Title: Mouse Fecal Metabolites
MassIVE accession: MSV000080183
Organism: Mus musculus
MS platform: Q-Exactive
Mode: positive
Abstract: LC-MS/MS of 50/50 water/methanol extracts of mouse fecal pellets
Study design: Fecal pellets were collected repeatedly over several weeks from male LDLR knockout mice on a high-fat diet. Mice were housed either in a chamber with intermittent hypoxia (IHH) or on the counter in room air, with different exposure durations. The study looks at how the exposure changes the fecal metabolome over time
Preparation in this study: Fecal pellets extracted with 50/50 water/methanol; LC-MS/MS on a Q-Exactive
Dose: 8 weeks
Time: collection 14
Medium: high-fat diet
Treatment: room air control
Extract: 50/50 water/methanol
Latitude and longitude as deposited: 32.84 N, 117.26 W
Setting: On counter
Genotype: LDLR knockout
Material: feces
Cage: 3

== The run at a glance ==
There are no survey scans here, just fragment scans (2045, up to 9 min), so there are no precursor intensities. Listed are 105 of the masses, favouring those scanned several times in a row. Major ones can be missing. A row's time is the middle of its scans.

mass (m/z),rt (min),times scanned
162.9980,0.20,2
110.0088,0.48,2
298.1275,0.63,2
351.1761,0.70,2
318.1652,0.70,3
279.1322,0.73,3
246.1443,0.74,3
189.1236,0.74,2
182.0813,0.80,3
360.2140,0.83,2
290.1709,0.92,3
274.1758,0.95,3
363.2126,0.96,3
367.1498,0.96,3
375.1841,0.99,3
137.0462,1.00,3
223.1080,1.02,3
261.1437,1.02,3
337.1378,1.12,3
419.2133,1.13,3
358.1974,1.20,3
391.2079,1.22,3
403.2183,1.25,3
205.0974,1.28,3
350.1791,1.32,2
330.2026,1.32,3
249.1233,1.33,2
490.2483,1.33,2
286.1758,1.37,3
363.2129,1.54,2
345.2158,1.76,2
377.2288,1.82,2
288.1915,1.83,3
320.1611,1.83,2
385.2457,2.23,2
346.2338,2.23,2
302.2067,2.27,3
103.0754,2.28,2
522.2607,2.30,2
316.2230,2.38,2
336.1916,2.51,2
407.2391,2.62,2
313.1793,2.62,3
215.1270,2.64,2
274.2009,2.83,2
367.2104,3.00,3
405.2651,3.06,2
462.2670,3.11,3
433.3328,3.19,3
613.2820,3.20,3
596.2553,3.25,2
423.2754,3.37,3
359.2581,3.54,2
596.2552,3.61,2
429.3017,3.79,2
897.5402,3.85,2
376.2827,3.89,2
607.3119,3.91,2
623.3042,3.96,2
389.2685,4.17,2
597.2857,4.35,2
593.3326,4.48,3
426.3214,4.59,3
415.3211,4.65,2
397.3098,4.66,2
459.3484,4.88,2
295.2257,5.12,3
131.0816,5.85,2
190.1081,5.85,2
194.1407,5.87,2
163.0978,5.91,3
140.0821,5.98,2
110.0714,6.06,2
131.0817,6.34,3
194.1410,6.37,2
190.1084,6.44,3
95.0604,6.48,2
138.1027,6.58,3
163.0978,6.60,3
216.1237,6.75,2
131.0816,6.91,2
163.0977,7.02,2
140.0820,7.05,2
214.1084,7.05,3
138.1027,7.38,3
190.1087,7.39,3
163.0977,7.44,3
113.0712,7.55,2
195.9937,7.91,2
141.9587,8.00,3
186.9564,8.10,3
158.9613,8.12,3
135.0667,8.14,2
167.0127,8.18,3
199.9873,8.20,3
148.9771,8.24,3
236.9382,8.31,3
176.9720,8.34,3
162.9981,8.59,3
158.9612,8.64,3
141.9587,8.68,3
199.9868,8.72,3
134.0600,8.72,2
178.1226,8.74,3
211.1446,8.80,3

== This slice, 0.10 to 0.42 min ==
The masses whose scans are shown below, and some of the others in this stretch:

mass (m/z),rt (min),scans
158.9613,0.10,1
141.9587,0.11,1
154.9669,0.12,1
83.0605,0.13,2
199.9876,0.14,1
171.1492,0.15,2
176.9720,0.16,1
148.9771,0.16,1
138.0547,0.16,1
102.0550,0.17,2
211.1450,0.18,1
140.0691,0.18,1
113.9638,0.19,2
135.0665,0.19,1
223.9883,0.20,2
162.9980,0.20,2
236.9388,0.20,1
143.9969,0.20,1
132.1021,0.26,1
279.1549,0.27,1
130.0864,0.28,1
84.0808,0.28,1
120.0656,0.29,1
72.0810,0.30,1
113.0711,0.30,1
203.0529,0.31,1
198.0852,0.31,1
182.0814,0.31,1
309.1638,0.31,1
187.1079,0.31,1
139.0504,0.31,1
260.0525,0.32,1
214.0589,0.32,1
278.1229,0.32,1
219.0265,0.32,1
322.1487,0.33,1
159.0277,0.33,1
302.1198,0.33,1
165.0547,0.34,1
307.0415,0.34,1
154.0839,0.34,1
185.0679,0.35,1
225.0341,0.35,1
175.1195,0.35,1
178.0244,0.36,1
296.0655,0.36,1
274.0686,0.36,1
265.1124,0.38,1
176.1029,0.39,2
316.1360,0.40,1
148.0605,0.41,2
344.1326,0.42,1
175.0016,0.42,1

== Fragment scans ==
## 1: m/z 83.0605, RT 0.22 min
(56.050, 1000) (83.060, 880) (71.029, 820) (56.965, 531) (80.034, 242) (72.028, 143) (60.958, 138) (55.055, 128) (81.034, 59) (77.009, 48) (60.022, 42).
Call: Ion formula C4H7N2+; adduct and structure open. A better scan would help confirm this.

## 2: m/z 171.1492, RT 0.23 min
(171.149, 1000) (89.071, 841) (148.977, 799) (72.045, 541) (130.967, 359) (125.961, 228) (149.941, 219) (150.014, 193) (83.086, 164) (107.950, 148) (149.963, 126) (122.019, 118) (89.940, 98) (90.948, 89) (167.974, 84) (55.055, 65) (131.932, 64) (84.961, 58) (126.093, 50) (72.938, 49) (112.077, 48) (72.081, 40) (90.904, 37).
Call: [M+H]+ of C9H18N2O; a weak lead is 3-Cyclohexyl-1,1-dimethylurea, CN(C)C(=O)NC1CCCCC1 or something close to it.

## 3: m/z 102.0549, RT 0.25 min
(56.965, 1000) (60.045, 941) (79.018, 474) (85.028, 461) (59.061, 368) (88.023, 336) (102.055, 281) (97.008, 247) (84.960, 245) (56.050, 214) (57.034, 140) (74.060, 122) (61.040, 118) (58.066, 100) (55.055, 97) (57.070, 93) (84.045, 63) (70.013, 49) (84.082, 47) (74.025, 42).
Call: Ion formula C4H8NO2+; adduct and structure open. Possibly formed in the source. Much of the strong signal is not assigned to this ion.

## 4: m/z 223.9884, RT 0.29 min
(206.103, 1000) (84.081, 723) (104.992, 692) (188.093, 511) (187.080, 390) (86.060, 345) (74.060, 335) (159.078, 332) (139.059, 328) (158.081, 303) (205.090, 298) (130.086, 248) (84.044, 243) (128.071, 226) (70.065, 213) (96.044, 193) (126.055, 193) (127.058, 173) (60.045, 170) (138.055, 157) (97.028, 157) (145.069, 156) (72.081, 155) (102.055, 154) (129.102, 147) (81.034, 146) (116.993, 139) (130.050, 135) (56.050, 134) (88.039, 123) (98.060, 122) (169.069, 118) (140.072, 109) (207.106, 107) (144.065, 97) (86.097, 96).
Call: Reads as inorganic or metal-containing ion. A better scan would help confirm this. Confidence 0.78.

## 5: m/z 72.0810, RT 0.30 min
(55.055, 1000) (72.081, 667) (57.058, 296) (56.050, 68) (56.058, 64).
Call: Ion formula C4H10N+; adduct and structure open. Possibly formed in the source. Confidence 1.00.
Annotated peaks: m/z 72.081 precursor; m/z 56.050 C3H6N+ (CH4 lost); m/z 55.055 C4H7+ (NH3 lost)

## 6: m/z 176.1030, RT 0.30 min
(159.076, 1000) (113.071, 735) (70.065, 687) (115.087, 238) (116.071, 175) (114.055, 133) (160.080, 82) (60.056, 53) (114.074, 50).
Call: C6H13N3O3, seen as [M+H]+. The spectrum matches Citrulline, C(CNC(N)=O)CC(N)C(=O)O (MSI level 2).
Annotated peaks: m/z 159.076 C6H11N2O3+ (NH3 lost); m/z 116.071 C5H10NO2+ (CH4N2O lost); m/z 115.087 C5H11N2O+ (CH3NO2 lost); m/z 114.055 C5H8NO2+ (CH6N2O lost); m/z 113.071 C5H9N2O+ (CH5NO2 lost); m/z 70.065 C4H8N+ (C2H6N2O3 lost)

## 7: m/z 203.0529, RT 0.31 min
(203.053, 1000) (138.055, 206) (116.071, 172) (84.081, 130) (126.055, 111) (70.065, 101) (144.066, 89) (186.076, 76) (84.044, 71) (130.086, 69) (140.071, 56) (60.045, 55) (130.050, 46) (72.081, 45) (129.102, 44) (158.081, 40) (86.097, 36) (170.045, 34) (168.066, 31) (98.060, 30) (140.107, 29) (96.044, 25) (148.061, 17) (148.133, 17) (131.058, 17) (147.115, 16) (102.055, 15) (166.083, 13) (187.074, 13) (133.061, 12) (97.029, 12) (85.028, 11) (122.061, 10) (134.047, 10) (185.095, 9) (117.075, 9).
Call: Fragments with one fitting formula: 130.050 C5H8NO3+, 85.028 C4H5O2+, 84.044 C4H6NO+, 60.045 C2H6NO+. Possible markers: 84.044 (glutamate or glutamine fragment).

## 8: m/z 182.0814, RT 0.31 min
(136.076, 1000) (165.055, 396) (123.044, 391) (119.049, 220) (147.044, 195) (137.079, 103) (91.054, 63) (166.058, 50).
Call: [M+H]+, C9H11NO3, NC(Cc1ccc(O)cc1)C(=O)O, Tyrosine [level 2].
Annotated peaks: m/z 165.055 C9H9O3+ (NH3 lost); m/z 147.044 C9H7O2+ (H2O + NH3 lost); m/z 136.076 C8H10NO+ (CH2O2 lost); m/z 123.044 C7H7O2+ (C2H5NO lost); m/z 119.049 C8H7O+ (CH5NO2 lost); m/z 91.054 C7H7+ (C2H5NO3 lost)

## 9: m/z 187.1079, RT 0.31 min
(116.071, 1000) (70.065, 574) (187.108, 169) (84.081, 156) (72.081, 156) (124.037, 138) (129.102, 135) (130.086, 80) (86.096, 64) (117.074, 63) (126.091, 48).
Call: Likely Alanyl-proline, CC(N)C(=O)N1CCCC1C(=O)O or a close isomer (C8H14N2O3, [M+H]+). Confidence 0.73.
Annotated peaks: m/z 187.108 precursor; m/z 130.086 C6H12NO2+ (C2H3NO lost); m/z 129.102 C6H13N2O+ (C2H2O2 lost); m/z 126.091 C7H12NO+ (CH3NO2 lost); m/z 116.071 C5H10NO2+ (C3H5NO lost); m/z 86.096 C5H12N+ (C3H3NO3 lost); m/z 84.081 C5H10N+ (C3H5NO3 lost); m/z 72.081 C4H10N+ (C4H5NO3 lost); m/z 70.065 C4H8N+ (C4H7NO3 lost)

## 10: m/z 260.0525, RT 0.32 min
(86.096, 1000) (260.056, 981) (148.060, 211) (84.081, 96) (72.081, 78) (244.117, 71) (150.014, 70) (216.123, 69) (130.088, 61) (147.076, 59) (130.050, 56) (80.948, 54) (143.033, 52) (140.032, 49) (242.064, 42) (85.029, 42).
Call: Ranked ion formulas (unconfirmed): C6H15NO8P+, score 0.11. Fragments with one fitting formula: 130.050 C5H8NO3+, 72.081 C4H10N+.

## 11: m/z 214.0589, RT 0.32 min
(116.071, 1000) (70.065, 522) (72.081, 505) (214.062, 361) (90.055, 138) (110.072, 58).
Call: Elutes with scan 6, and the two masses fit one molecule, C6H13N3O3, as [M+H]+ there and [M+K]+ here. Likely Citrulline, NC(=O)NCCCC(N)C(=O)O (C6H13N3O3, [M+K]+). Confidence 0.84. Likely class: Carboxylic acids and derivatives.
Ranked candidates for C6H13N3O3 [M+K]+: 0.84 Citrulline, NC(=O)NCCCC(N)C(=O)O; 0.16 other
Annotated peaks: m/z 116.071 C5H10NO2+ (CH3KN2O lost); m/z 110.072 C5H8N3+; m/z 90.055 C3H8NO2+ (C3H5KN2O lost); m/z 72.081 C4H10N+ (C2H3KN2O3 lost); m/z 70.065 C4H8N+ (C2H5KN2O3 lost)

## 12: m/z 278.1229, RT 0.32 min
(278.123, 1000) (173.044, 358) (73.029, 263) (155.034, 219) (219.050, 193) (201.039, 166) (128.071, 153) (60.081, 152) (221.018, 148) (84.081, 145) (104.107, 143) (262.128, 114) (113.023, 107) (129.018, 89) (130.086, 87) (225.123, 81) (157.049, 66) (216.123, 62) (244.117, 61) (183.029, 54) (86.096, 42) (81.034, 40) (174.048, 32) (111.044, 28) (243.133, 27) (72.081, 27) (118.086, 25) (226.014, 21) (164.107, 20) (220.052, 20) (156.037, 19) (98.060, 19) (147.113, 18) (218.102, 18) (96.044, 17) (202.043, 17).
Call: Best ion formula, uncertain: C11H20NO7+. Confidence 0.88.
Annotated peaks: m/z 278.123 precursor; m/z 219.050 C8H11O7+ (C3H9N lost); m/z 218.102 C9H16NO5+ (C2H4O2 lost); m/z 216.123 C10H18NO4+ (CH2O3 lost); m/z 201.039 C8H9O6+; m/z 183.029 C8H7O5+; m/z 173.044 C7H9O5+ (C4H11NO2 lost); m/z 164.107 C10H14NO+; m/z 157.049 C7H9O4+ (C4H11NO3 lost); m/z 130.086 C6H12NO2+ (C5H8O5 lost); m/z 129.018 C5H5O4+ (C6H15NO3 lost); m/z 128.071 C6H10NO2+ (C5H10O5 lost); m/z 118.086 C5H12NO2+ (C6H8O5 lost); m/z 113.023 C5H5O3+ (C6H15NO4 lost); m/z 111.044 C6H7O2+ (C5H13NO5 lost); m/z 104.107 C5H14NO+ (C6H6O6 lost); m/z 98.060 C5H8NO+ (C6H12O6 lost); m/z 96.044 C5H6NO+ (C6H14O6 lost); m/z 86.096 C5H12N+ (C6H8O7 lost); m/z 84.081 C5H10N+ (C6H10O7 lost); m/z 81.034 C5H5O+ (C6H15NO6 lost); m/z 73.029 C3H5O2+; m/z 72.081 C4H10N+; m/z 60.081 C3H10N+

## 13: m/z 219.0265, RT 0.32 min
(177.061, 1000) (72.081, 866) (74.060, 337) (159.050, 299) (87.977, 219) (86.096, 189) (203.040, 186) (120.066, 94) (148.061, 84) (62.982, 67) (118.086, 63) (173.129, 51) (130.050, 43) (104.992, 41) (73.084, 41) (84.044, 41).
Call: Fragments with one fitting formula: 74.060 C3H8NO+.

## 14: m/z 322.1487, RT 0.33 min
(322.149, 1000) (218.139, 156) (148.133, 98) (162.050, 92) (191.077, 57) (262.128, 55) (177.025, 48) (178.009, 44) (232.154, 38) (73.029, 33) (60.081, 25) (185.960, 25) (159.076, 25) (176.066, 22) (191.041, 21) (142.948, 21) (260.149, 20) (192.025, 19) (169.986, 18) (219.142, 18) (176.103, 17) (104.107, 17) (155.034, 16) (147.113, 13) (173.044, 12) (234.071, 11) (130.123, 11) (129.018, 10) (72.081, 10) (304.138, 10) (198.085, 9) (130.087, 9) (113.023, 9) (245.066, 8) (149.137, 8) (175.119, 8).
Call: Best ion formula, uncertain: C13H24NO8+. A better scan would help confirm this. Confidence 0.74.
Annotated peaks: m/z 322.149 precursor; m/z 304.138 C13H22NO7+ (H2O lost); m/z 262.128 C11H20NO6+ (C2H4O2 lost); m/z 260.149 C12H22NO5+ (CH2O3 lost); m/z 245.066 C10H13O7+; m/z 232.154 C11H22NO4+ (C2H2O4 lost); m/z 218.139 C10H20NO4+ (C3H4O4 lost); m/z 173.044 C7H9O5+ (C6H15NO3 lost); m/z 155.034 C7H7O4+; m/z 148.133 C7H18NO2+ (C6H6O6 lost); m/z 130.123 C7H16NO+ (C6H8O7 lost); m/z 130.087 C6H12NO2+ (C7H12O6 lost); m/z 129.018 C5H5O4+ (C8H19NO4 lost); m/z 113.023 C5H5O3+; m/z 104.107 C5H14NO+; m/z 73.029 C3H5O2+; m/z 72.081 C4H10N+; m/z 60.081 C3H10N+

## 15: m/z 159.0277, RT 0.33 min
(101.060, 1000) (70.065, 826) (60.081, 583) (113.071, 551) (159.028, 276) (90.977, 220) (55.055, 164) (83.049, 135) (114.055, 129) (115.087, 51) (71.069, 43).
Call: Fragments with one fitting formula: 55.055 C4H7+.

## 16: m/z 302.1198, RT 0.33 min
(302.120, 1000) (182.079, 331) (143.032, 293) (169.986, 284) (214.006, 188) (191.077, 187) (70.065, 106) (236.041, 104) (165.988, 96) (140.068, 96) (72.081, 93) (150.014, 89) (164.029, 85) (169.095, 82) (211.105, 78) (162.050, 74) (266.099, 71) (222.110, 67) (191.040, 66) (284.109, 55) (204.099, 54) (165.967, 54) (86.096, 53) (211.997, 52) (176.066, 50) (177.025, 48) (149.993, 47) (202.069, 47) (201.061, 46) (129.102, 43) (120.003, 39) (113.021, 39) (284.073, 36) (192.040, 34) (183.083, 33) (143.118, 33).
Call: Best ion formula, uncertain: C11H21NNaO7+. Confidence 0.56.
Ranked candidates for C11H21NO7 [M+Na]+: 0.19 CC(C)C(NC(C=O)C(O)C(O)C(O)CO)C(=O)O; 0.81 other
Annotated peaks: m/z 302.120 precursor; m/z 284.109 C11H19NNaO6+ (H2O lost); m/z 222.110 C10H17NNaO3+ (CH4O4 lost); m/z 202.069 C6H13NNaO5+ (C5H8O2 lost); m/z 182.079 C7H13NNaO3+ (C4H8O4 lost); m/z 143.032 C4H8NaO4+ (C7H13NO3 lost); m/z 140.068 C5H11NNaO2+ (C6H10O5 lost); m/z 113.021 C3H6NaO3+ (C8H15NO4 lost); m/z 86.096 C5H12N+; m/z 72.081 C4H10N+; m/z 70.065 C4H8N+

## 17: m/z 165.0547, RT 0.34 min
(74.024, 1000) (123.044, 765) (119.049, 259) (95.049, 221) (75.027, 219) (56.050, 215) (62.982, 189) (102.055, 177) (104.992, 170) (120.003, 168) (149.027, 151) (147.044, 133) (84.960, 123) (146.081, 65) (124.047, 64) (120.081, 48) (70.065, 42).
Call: Elutes with scan 8, and together they fit one molecule, C9H11NO3, as [M+H]+ there and [M+H-NH3]+ here. That would make the ion C9H9O3+.

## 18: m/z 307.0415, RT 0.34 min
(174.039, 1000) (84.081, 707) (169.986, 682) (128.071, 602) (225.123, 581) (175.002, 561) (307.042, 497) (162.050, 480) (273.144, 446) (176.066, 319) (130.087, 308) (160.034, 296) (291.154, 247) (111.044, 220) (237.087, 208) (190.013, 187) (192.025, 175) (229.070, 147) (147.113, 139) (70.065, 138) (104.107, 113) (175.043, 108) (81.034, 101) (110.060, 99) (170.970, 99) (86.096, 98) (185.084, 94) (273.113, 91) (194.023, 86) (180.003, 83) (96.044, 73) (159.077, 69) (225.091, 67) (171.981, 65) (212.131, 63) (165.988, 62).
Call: Fragments with one fitting formula: 104.107 C5H14NO+, 86.096 C5H12N+, 84.081 C5H10N+, 70.065 C4H8N+. Possible markers: 84.081 (lysine or pipecolate immonium).

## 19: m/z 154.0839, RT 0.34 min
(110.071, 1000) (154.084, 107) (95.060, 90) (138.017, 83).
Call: Best ion formula, uncertain: C6H13NNaO2+. This spectrum alone may not be enough to confirm it. Confidence 0.68.
Ranked candidates for C6H13NO2 [M+Na]+: 0.19 Leucine, CC(C)CC(N)C(=O)O; 0.04 Isoleucine, CCC(C)C(N)C(=O)O; 0.77 other

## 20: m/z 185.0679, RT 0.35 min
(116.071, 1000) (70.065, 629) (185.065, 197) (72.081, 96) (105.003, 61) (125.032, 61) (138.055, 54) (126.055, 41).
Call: Best ion formula, uncertain: C6H14KN2O2+. A better scan would help confirm this. Confidence 0.71.
Annotated peaks: m/z 116.071 C5H10NO2+ (CH4KN lost); m/z 72.081 C4H10N+ (C2H4KNO2 lost); m/z 70.065 C4H8N+ (C2H6KNO2 lost)

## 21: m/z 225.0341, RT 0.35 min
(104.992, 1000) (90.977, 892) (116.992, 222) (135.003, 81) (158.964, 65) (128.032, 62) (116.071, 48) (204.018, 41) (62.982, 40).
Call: Ranked ion formulas (unconfirmed): C7H14O4PS+, score 0.08.

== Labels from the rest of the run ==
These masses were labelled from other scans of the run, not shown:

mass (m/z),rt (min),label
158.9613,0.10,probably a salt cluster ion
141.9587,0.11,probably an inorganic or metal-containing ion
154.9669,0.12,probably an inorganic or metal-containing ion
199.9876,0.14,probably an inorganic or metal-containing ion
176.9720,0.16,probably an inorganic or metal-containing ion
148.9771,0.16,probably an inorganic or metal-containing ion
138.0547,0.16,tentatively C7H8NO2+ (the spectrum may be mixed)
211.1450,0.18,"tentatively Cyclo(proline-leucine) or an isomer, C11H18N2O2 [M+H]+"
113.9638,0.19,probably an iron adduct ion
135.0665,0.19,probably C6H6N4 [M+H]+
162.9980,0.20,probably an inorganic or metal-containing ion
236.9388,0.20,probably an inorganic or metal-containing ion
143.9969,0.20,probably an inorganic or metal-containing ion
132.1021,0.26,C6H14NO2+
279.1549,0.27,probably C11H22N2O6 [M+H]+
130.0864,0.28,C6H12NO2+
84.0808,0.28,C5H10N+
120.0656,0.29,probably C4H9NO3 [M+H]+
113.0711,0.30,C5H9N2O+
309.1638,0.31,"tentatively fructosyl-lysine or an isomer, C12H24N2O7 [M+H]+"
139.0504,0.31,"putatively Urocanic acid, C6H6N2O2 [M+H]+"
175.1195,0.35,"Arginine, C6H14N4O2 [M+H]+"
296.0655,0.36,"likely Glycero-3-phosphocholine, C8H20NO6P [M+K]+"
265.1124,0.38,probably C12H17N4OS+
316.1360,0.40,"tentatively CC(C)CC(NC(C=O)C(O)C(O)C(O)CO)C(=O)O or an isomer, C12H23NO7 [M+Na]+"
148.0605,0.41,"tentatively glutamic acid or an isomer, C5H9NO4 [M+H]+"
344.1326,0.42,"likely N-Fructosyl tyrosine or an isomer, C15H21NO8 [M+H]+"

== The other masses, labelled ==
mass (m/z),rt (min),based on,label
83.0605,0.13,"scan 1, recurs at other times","probably C4H7N2+ (perhaps background, or a peak's tail)"
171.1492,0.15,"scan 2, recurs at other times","tentatively 3-Cyclohexyl-1,1-dimethylurea or an isomer, C9H18N2O [M+H]+ (perhaps background, or a peak's tail)"
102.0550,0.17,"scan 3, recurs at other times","probably C4H8NO2+ (the spectrum may be mixed) (perhaps background, or a peak's tail)"
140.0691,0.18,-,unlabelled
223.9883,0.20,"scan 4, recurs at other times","probably an inorganic or metal-containing ion (perhaps background, or a peak's tail)"
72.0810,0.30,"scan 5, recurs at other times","C4H10N+ (perhaps background, or a peak's tail)"
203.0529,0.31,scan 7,unlabelled
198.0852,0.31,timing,probably [M+Na]+ of the molecule that gives 176.1029 (putatively Citrulline)
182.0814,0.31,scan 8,"putatively Tyrosine, C9H11NO3 [M+H]+"
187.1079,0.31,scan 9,"likely Alanyl-proline or an isomer, C8H14N2O3 [M+H]+"
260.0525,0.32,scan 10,unlabelled
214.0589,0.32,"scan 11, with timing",probably [M+K]+ of the molecule that gives 176.1029 (putatively Citrulline)
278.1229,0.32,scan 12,tentatively C11H20NO7+
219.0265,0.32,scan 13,unlabelled
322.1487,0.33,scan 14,tentatively C13H24NO8+
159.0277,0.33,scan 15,unlabelled
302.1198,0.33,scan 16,tentatively C11H21NNaO7+
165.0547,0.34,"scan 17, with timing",probably [M+H-NH3]+ of the molecule that gives 182.0814 (putatively Tyrosine)
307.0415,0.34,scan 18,unlabelled
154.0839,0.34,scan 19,tentatively C6H13NNaO2+
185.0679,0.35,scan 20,tentatively C6H14KN2O2+
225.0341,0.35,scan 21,unlabelled
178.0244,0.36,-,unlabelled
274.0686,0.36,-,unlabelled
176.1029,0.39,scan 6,"putatively Citrulline, C6H13N3O3 [M+H]+"
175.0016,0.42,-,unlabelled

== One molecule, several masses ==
- At 0.31 min, 2 masses probably come from one molecule, putatively Tyrosine (C9H11NO3): 182.0814 [M+H]+ and 165.0547 [M+H-NH3]+.
- At 0.39 min, 3 masses probably come from one molecule, putatively Citrulline (C6H13N3O3): 176.1029 [M+H]+, 198.0852 [M+Na]+ and 214.0589 [M+K]+.